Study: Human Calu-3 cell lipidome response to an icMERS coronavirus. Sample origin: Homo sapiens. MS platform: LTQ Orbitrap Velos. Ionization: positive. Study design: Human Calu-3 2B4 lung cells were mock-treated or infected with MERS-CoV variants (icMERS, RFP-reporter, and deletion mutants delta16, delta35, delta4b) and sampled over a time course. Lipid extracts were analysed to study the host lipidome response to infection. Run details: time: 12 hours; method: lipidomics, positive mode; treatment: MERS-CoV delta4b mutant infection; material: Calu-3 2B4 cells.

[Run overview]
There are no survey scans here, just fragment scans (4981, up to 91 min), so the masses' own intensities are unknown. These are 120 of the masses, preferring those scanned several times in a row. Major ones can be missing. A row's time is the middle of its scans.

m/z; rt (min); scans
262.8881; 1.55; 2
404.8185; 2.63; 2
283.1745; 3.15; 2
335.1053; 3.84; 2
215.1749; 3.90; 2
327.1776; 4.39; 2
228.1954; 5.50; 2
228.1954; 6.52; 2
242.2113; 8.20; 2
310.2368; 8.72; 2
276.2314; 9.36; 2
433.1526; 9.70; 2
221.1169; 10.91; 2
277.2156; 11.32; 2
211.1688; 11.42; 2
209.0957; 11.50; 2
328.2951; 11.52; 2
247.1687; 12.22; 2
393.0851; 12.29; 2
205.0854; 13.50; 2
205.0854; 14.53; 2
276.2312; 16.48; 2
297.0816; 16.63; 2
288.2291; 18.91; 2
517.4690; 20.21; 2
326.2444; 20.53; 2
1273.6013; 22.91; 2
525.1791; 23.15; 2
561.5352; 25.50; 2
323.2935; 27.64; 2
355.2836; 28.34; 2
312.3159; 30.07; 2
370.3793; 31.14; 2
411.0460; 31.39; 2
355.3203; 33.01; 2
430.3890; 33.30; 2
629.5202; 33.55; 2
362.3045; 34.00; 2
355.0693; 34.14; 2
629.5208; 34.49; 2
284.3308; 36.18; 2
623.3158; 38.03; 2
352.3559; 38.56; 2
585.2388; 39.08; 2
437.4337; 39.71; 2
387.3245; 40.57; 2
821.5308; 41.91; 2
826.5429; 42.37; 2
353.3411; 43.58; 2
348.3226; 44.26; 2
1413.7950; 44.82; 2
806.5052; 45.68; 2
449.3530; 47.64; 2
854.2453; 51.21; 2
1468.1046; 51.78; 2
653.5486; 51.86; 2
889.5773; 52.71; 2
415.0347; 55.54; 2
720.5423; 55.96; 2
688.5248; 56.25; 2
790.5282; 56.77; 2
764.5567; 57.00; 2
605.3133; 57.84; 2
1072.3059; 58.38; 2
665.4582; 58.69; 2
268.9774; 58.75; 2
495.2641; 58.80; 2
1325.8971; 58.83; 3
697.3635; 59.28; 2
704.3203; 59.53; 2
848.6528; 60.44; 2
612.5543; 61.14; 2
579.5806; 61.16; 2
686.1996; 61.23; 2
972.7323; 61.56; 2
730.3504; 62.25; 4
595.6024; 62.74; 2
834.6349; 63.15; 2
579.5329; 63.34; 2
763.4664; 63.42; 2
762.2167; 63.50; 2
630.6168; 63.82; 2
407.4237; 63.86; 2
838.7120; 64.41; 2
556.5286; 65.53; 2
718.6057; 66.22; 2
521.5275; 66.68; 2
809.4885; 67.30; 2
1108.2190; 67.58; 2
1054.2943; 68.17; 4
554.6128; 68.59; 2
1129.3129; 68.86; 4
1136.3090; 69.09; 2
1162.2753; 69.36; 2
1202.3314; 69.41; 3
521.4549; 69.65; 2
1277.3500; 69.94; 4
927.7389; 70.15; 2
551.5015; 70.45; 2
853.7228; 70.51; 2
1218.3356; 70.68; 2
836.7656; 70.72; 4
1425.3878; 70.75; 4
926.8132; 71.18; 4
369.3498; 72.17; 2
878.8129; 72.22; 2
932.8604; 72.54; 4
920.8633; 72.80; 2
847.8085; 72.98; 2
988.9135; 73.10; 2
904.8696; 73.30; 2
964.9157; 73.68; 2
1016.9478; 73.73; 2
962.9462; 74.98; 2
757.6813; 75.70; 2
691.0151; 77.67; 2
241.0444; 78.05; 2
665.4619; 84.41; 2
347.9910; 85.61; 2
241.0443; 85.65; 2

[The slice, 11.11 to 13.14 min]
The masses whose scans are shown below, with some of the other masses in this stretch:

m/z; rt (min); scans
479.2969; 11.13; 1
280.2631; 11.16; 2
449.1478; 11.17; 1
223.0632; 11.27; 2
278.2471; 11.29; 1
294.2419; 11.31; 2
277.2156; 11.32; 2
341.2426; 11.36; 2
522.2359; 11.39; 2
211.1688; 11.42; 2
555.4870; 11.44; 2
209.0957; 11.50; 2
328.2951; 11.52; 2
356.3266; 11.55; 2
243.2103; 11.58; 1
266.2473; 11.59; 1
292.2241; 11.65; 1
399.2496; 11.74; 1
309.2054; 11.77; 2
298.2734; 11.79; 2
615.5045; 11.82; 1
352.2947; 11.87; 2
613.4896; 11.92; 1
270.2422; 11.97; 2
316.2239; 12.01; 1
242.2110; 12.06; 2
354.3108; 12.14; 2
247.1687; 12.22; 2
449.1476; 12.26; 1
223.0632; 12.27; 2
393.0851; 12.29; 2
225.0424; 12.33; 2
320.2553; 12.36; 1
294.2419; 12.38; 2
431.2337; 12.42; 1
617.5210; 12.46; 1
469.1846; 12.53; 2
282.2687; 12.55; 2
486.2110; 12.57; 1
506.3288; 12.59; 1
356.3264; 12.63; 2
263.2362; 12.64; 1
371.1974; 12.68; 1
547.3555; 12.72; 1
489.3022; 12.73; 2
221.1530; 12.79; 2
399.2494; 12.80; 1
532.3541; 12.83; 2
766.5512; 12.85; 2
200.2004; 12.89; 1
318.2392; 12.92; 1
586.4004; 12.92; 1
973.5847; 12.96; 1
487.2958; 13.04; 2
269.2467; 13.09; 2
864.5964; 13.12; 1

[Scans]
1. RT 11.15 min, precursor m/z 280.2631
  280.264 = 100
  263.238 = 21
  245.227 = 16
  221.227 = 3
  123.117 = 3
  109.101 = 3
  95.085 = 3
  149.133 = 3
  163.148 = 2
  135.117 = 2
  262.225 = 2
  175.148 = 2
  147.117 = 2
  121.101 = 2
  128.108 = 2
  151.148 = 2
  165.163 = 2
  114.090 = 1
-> Composition C18H34NO+; not identified further. Confidence 1.00.
Annotated peaks:
- m/z 280.264 precursor
- m/z 263.238 C18H31O+ (loss of NH3)
- m/z 245.227 C18H29+ (loss of H2O + NH3)
- m/z 221.227 C16H29+ (loss of C2H5NO)
- m/z 163.148 C12H19+ (loss of C6H15NO)
- m/z 151.148 C11H19+ (loss of C7H15NO)
- m/z 149.133 C11H17+ (loss of C7H17NO)
- m/z 147.117 C11H15+
- m/z 135.117 C10H15+ (loss of C8H19NO)
- m/z 128.108 C7H14NO+ (loss of C11H20)
- m/z 123.117 C9H15+ (loss of C9H19NO)
- m/z 121.101 C9H13+ (loss of C9H21NO)
- m/z 109.101 C8H13+ (loss of C10H21NO)
- m/z 95.085 C7H11+ (loss of C11H23NO)

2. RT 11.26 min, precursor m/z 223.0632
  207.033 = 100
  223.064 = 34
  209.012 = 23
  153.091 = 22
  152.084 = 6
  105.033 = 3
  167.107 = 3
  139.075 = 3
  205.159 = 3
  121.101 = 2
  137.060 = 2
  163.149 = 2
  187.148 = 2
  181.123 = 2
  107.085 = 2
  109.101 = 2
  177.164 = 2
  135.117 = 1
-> Likely siloxane background ion. Confidence 0.95.

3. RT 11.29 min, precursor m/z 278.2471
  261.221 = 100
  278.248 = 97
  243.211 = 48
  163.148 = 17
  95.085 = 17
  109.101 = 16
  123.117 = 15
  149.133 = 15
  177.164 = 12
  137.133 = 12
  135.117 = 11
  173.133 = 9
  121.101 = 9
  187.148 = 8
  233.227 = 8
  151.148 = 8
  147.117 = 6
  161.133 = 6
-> Composition C18H32NO+; not identified further. Confidence 0.98.
Annotated peaks:
- m/z 278.248 precursor
- m/z 261.221 C18H29O+ (loss of NH3)
- m/z 243.211 C18H27+ (loss of H2O + NH3)
- m/z 233.227 C17H29+ (loss of CH3NO)
- m/z 177.164 C13H21+ (loss of C5H11NO)
- m/z 163.148 C12H19+ (loss of C6H13NO)
- m/z 161.133 C12H17+ (loss of C6H15NO)
- m/z 151.148 C11H19+ (loss of C7H13NO)
- m/z 149.133 C11H17+ (loss of C7H15NO)
- m/z 147.117 C11H15+ (loss of C7H17NO)
- m/z 137.133 C10H17+ (loss of C8H15NO)
- m/z 135.117 C10H15+ (loss of C8H17NO)
- m/z 123.117 C9H15+ (loss of C9H17NO)
- m/z 121.101 C9H13+ (loss of C9H19NO)
- m/z 109.101 C8H13+ (loss of C10H19NO)
- m/z 95.085 C7H11+ (loss of C11H21NO)

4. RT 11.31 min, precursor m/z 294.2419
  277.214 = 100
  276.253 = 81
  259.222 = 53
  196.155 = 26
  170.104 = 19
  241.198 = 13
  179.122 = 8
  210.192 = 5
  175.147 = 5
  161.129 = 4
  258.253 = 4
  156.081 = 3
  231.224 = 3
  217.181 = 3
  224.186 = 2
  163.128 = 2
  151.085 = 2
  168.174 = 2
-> Tentative composition C18H32NO2+. Much of the strong signal is not assigned to this ion.

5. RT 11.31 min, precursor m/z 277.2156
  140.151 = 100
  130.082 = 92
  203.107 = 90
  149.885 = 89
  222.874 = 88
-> Tentative composition C18H29O2+. Much of the strong signal is not assigned to this ion.

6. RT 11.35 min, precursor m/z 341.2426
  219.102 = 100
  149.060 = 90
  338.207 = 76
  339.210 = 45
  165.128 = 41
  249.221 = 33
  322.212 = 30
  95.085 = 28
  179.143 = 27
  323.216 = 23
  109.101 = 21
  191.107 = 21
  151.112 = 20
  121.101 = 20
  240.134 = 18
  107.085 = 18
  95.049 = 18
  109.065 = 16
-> Fragments with one fitting formula: 165.128 C11H17O+, 151.112 C10H15O+, 121.101 C9H13+, 109.101 C8H13+, 109.065 C7H9O+, 107.085 C8H11+, 95.085 C7H11+, 95.049 C6H7O+.

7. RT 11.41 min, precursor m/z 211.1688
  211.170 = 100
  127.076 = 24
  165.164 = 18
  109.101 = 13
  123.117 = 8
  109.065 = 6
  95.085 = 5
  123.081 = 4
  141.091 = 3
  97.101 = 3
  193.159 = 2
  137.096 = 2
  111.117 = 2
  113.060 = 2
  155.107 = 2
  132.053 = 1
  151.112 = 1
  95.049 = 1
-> Ion C13H23O2+, likely [M+H]+ of C13H22O2; structure open. Confidence 0.99.
Annotated peaks:
- m/z 211.170 precursor
- m/z 193.159 C13H21O+ (loss of H2O)
- m/z 165.164 C12H21+ (loss of CH2O2)
- m/z 155.107 C9H15O2+ (loss of C4H8)
- m/z 151.112 C10H15O+ (loss of C3H8O)
- m/z 141.091 C8H13O2+ (loss of C5H10)
- m/z 137.096 C9H13O+ (loss of C4H10O)
- m/z 127.076 C7H11O2+ (loss of C6H12)
- m/z 123.117 C9H15+ (loss of C4H8O2)
- m/z 123.081 C8H11O+ (loss of C5H12O)
- m/z 113.060 C6H9O2+ (loss of C7H14)
- m/z 111.117 C8H15+ (loss of C5H8O2)
- m/z 109.101 C8H13+ (loss of C5H10O2)
- m/z 109.065 C7H9O+ (loss of C6H14O)
- m/z 97.101 C7H13+ (loss of C6H10O2)
- m/z 95.085 C7H11+ (loss of C6H12O2)
Candidates for C13H22O2 [M+H]+, with the chance of each:
- 2-heptyl-3,4-dimethyl-2H-furan-5-one, CCCCCCCC1OC(=O)C(C)=C1C: 17%
- 5-methyl-3-(5-methylheptyl)furan-2(5H)-one, CCC(C)CCCCC1=CC(C)OC1=O: 4%
- 3-nonylideneoxolan-2-one, CCCCCCCCC=C1CCOC1=O: 3%
- not listed: 76%

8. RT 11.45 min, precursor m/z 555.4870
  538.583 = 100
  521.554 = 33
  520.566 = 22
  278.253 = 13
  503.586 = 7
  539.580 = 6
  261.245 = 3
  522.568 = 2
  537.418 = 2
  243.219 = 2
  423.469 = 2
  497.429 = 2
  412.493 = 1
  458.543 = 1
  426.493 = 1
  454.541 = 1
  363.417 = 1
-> Tentative composition C36H63N2O2+. A better scan would help confirm this. Much of the strong signal is not assigned to this ion.

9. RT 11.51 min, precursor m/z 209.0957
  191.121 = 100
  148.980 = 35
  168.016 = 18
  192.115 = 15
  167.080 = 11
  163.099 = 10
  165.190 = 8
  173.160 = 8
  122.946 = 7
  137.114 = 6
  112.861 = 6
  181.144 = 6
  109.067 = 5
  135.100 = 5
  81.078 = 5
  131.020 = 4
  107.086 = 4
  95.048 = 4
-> Composition C15H13O+; not identified further. A better scan would help confirm this. Much of the strong signal is not assigned to this ion.

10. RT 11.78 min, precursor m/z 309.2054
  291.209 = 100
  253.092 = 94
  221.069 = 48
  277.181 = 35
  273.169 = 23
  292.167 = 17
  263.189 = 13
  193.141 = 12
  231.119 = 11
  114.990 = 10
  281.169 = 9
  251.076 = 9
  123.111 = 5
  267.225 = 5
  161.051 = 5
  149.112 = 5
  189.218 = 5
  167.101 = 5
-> Composition C18H29O4+; not identified further. A better scan would help confirm this. Much of the strong signal is not assigned to this ion.

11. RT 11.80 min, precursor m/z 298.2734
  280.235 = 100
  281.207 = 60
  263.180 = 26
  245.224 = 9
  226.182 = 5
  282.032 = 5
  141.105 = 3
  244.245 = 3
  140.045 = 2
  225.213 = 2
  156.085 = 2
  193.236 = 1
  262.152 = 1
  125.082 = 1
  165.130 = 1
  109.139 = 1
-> Composition C18H36NO2+; not identified further. A better scan would help confirm this. Much of the strong signal is not assigned to this ion.

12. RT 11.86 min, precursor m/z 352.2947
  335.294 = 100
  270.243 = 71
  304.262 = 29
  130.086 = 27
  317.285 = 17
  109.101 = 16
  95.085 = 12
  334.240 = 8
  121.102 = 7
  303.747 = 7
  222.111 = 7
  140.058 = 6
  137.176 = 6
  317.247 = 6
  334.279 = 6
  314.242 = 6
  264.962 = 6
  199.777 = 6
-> Tentative composition C20H38N3O2+. A better scan would help confirm this. Confidence 0.78.
Annotated peaks:
- m/z 335.294 C20H37N3O+•
- m/z 270.243 C16H32NO2+ (loss of C4H6N2)
- m/z 130.086 C6H12NO2+
- m/z 121.102 C9H13+
- m/z 109.101 C8H13+
- m/z 95.085 C7H11+

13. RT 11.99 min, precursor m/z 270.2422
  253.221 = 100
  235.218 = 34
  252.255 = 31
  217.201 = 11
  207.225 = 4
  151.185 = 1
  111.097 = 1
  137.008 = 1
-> Tentative composition C16H32NO2+. Much of the strong signal is not assigned to this ion.

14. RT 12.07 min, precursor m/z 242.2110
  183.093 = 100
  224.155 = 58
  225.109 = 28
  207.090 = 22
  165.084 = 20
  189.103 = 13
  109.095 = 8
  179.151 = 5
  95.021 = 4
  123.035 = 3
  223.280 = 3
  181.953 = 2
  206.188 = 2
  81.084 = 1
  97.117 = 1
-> Tentative composition C14H28NO2+. A better scan would help confirm this. Much of the strong signal is not assigned to this ion.

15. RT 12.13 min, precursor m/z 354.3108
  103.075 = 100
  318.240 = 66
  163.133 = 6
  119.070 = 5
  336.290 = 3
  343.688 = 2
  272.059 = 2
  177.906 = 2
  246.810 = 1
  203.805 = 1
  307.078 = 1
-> Likely siloxane background ion. A better scan would help confirm this. Confidence 0.93.

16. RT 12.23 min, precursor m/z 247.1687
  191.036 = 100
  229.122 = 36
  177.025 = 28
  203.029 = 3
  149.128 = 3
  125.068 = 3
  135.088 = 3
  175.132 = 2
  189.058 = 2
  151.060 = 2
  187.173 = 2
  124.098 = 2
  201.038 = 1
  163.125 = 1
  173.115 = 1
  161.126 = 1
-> Composition C16H23O2+; not identified further. A better scan would help confirm this. Much of the strong signal is not assigned to this ion.

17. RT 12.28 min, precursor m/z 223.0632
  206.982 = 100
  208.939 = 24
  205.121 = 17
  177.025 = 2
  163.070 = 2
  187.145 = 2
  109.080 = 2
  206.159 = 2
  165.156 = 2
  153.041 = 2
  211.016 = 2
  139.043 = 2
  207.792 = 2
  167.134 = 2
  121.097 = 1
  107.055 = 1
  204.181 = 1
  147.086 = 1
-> Likely siloxane background ion. A better scan would help confirm this. Confidence 0.93.

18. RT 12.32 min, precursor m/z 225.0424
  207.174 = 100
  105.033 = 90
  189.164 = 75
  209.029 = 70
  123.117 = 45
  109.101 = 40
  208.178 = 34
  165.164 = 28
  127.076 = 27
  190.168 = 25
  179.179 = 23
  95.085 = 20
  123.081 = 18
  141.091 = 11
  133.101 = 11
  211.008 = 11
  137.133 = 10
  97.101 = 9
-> Fragments with one fitting formula: 127.076 C7H11O2+.

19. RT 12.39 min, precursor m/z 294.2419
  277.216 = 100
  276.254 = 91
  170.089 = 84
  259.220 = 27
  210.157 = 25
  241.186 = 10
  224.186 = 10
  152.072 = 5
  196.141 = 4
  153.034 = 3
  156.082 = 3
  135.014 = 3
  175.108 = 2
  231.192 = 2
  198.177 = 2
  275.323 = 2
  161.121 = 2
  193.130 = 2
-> Composition C18H32NO2+; not identified further. Much of the strong signal is not assigned to this ion.

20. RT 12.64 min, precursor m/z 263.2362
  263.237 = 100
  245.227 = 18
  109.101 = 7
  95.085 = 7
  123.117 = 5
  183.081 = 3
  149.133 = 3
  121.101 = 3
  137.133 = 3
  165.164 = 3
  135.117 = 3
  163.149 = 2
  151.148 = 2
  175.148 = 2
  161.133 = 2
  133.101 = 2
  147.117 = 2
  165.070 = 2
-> Likely the lipid FA 18:2 (C18H32O2, [M+H-H2O]+). Confidence 0.71.
Annotated peaks:
- m/z 263.237 precursor
- m/z 245.227 C18H29+ (loss of H2O)
- m/z 175.148 C13H19+ (loss of C5H12O)
- m/z 165.164 C12H21+ (loss of C6H10O)
- m/z 163.149 C12H19+ (loss of C6H12O)
- m/z 161.133 C12H17+ (loss of C6H14O)
- m/z 151.148 C11H19+ (loss of C7H12O)
- m/z 149.133 C11H17+ (loss of C7H14O)
- m/z 147.117 C11H15+ (loss of C7H16O)
- m/z 137.133 C10H17+ (loss of C8H14O)
- m/z 135.117 C10H15+ (loss of C8H16O)
- m/z 133.101 C10H13+ (loss of C8H18O)
- m/z 123.117 C9H15+ (loss of C9H16O)
- m/z 121.101 C9H13+ (loss of C9H18O)
- m/z 109.101 C8H13+ (loss of C10H18O)
- m/z 95.085 C7H11+ (loss of C11H20O)

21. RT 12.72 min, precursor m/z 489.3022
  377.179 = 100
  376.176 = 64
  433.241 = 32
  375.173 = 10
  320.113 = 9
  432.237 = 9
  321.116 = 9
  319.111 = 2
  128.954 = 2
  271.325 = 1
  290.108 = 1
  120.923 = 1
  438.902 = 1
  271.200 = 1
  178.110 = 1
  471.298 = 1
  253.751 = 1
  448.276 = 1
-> Tentative composition C29H44O4P+. What was isolated is the M+2 isotope of that ion.

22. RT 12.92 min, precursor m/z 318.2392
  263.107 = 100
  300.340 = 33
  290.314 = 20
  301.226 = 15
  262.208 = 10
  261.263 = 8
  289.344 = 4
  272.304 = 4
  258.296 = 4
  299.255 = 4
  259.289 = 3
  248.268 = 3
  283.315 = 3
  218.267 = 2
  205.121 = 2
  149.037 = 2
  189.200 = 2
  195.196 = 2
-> Composition C18H33NNaO2+; not identified further. This ion alone may not settle the call. Much of the strong signal is not assigned to this ion.

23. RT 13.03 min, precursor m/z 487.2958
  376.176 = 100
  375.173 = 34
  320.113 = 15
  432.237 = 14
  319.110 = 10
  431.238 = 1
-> Tentative composition C29H44O4P+. Much of the strong signal is not assigned to this ion.

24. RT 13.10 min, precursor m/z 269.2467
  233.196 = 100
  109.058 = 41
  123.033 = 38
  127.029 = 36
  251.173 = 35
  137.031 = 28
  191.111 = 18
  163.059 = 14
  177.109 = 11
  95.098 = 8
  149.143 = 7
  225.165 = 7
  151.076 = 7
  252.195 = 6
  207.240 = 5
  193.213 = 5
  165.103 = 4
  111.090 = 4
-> Composition C17H33O2+; not identified further. A better scan would help confirm this. Much of the strong signal is not assigned to this ion.

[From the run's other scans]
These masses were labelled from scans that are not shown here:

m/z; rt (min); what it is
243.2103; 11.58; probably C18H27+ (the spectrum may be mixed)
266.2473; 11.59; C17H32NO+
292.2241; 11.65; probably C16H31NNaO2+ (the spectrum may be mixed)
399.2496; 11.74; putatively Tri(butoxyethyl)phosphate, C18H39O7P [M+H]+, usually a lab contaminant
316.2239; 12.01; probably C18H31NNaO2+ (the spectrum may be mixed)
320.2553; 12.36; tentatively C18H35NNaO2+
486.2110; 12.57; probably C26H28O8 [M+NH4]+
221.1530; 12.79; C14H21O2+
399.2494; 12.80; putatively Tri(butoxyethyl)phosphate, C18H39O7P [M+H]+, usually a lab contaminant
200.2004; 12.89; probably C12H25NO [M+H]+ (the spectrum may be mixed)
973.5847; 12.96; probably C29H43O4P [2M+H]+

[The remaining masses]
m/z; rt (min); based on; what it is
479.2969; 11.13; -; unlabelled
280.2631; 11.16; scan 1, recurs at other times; C18H34NO+ (perhaps background, or a peak's tail)
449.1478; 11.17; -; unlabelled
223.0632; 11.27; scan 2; probably a siloxane background ion
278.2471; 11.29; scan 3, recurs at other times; C18H32NO+ (perhaps background, or a peak's tail)
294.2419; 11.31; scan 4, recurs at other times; tentatively C18H32NO2+ (the spectrum may be mixed) (perhaps background, or a peak's tail)
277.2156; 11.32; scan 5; tentatively C18H29O2+ (the spectrum may be mixed)
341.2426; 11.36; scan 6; unlabelled
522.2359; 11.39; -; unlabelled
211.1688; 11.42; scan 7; probably C13H22O2 [M+H]+
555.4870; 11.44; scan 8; tentatively C36H63N2O2+ (the spectrum may be mixed)
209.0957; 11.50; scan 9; probably C15H13O+ (the spectrum may be mixed)
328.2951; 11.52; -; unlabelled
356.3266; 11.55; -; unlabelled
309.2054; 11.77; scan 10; probably C18H29O4+ (the spectrum may be mixed)
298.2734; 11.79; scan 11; probably C18H36NO2+ (the spectrum may be mixed)
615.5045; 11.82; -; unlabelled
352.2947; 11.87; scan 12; tentatively C20H38N3O2+
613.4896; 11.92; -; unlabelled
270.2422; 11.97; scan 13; tentatively C16H32NO2+ (the spectrum may be mixed)
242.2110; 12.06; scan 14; tentatively C14H28NO2+ (the spectrum may be mixed)
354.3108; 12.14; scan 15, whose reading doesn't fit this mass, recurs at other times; unlabelled (perhaps background, or a peak's tail)
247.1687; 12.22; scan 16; probably C16H23O2+ (the spectrum may be mixed)
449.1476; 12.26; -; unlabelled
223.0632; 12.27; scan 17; probably a siloxane background ion
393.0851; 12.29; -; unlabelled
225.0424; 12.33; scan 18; unlabelled
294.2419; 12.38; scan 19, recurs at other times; probably C18H32NO2+ (the spectrum may be mixed) (perhaps background, or a peak's tail)
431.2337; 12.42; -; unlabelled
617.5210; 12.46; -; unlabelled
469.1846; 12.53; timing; probably [M+H]+ of the molecule that gives 486.2110 (C26H28O8)
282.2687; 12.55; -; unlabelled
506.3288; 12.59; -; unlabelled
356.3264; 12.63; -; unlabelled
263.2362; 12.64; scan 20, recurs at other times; likely FA 18:2, C18H32O2 [M+H-H2O]+ (perhaps background, or a peak's tail)
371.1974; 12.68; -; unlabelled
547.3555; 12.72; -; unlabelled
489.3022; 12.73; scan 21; perhaps an isotope peak of C29H44O4P+
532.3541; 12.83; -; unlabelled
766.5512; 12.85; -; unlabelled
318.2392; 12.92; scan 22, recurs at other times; probably C18H33NNaO2+ (the spectrum may be mixed) (perhaps background, or a peak's tail)
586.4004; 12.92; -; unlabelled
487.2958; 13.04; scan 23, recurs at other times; tentatively C29H44O4P+ (the spectrum may be mixed) (perhaps background, or a peak's tail)
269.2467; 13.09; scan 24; probably C17H33O2+ (the spectrum may be mixed)
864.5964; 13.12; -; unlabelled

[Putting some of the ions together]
- At 12.57 min, 2 masses probably come from one molecule, C26H28O8: 486.2110 [M+NH4]+ and 469.1846 [M+H]+.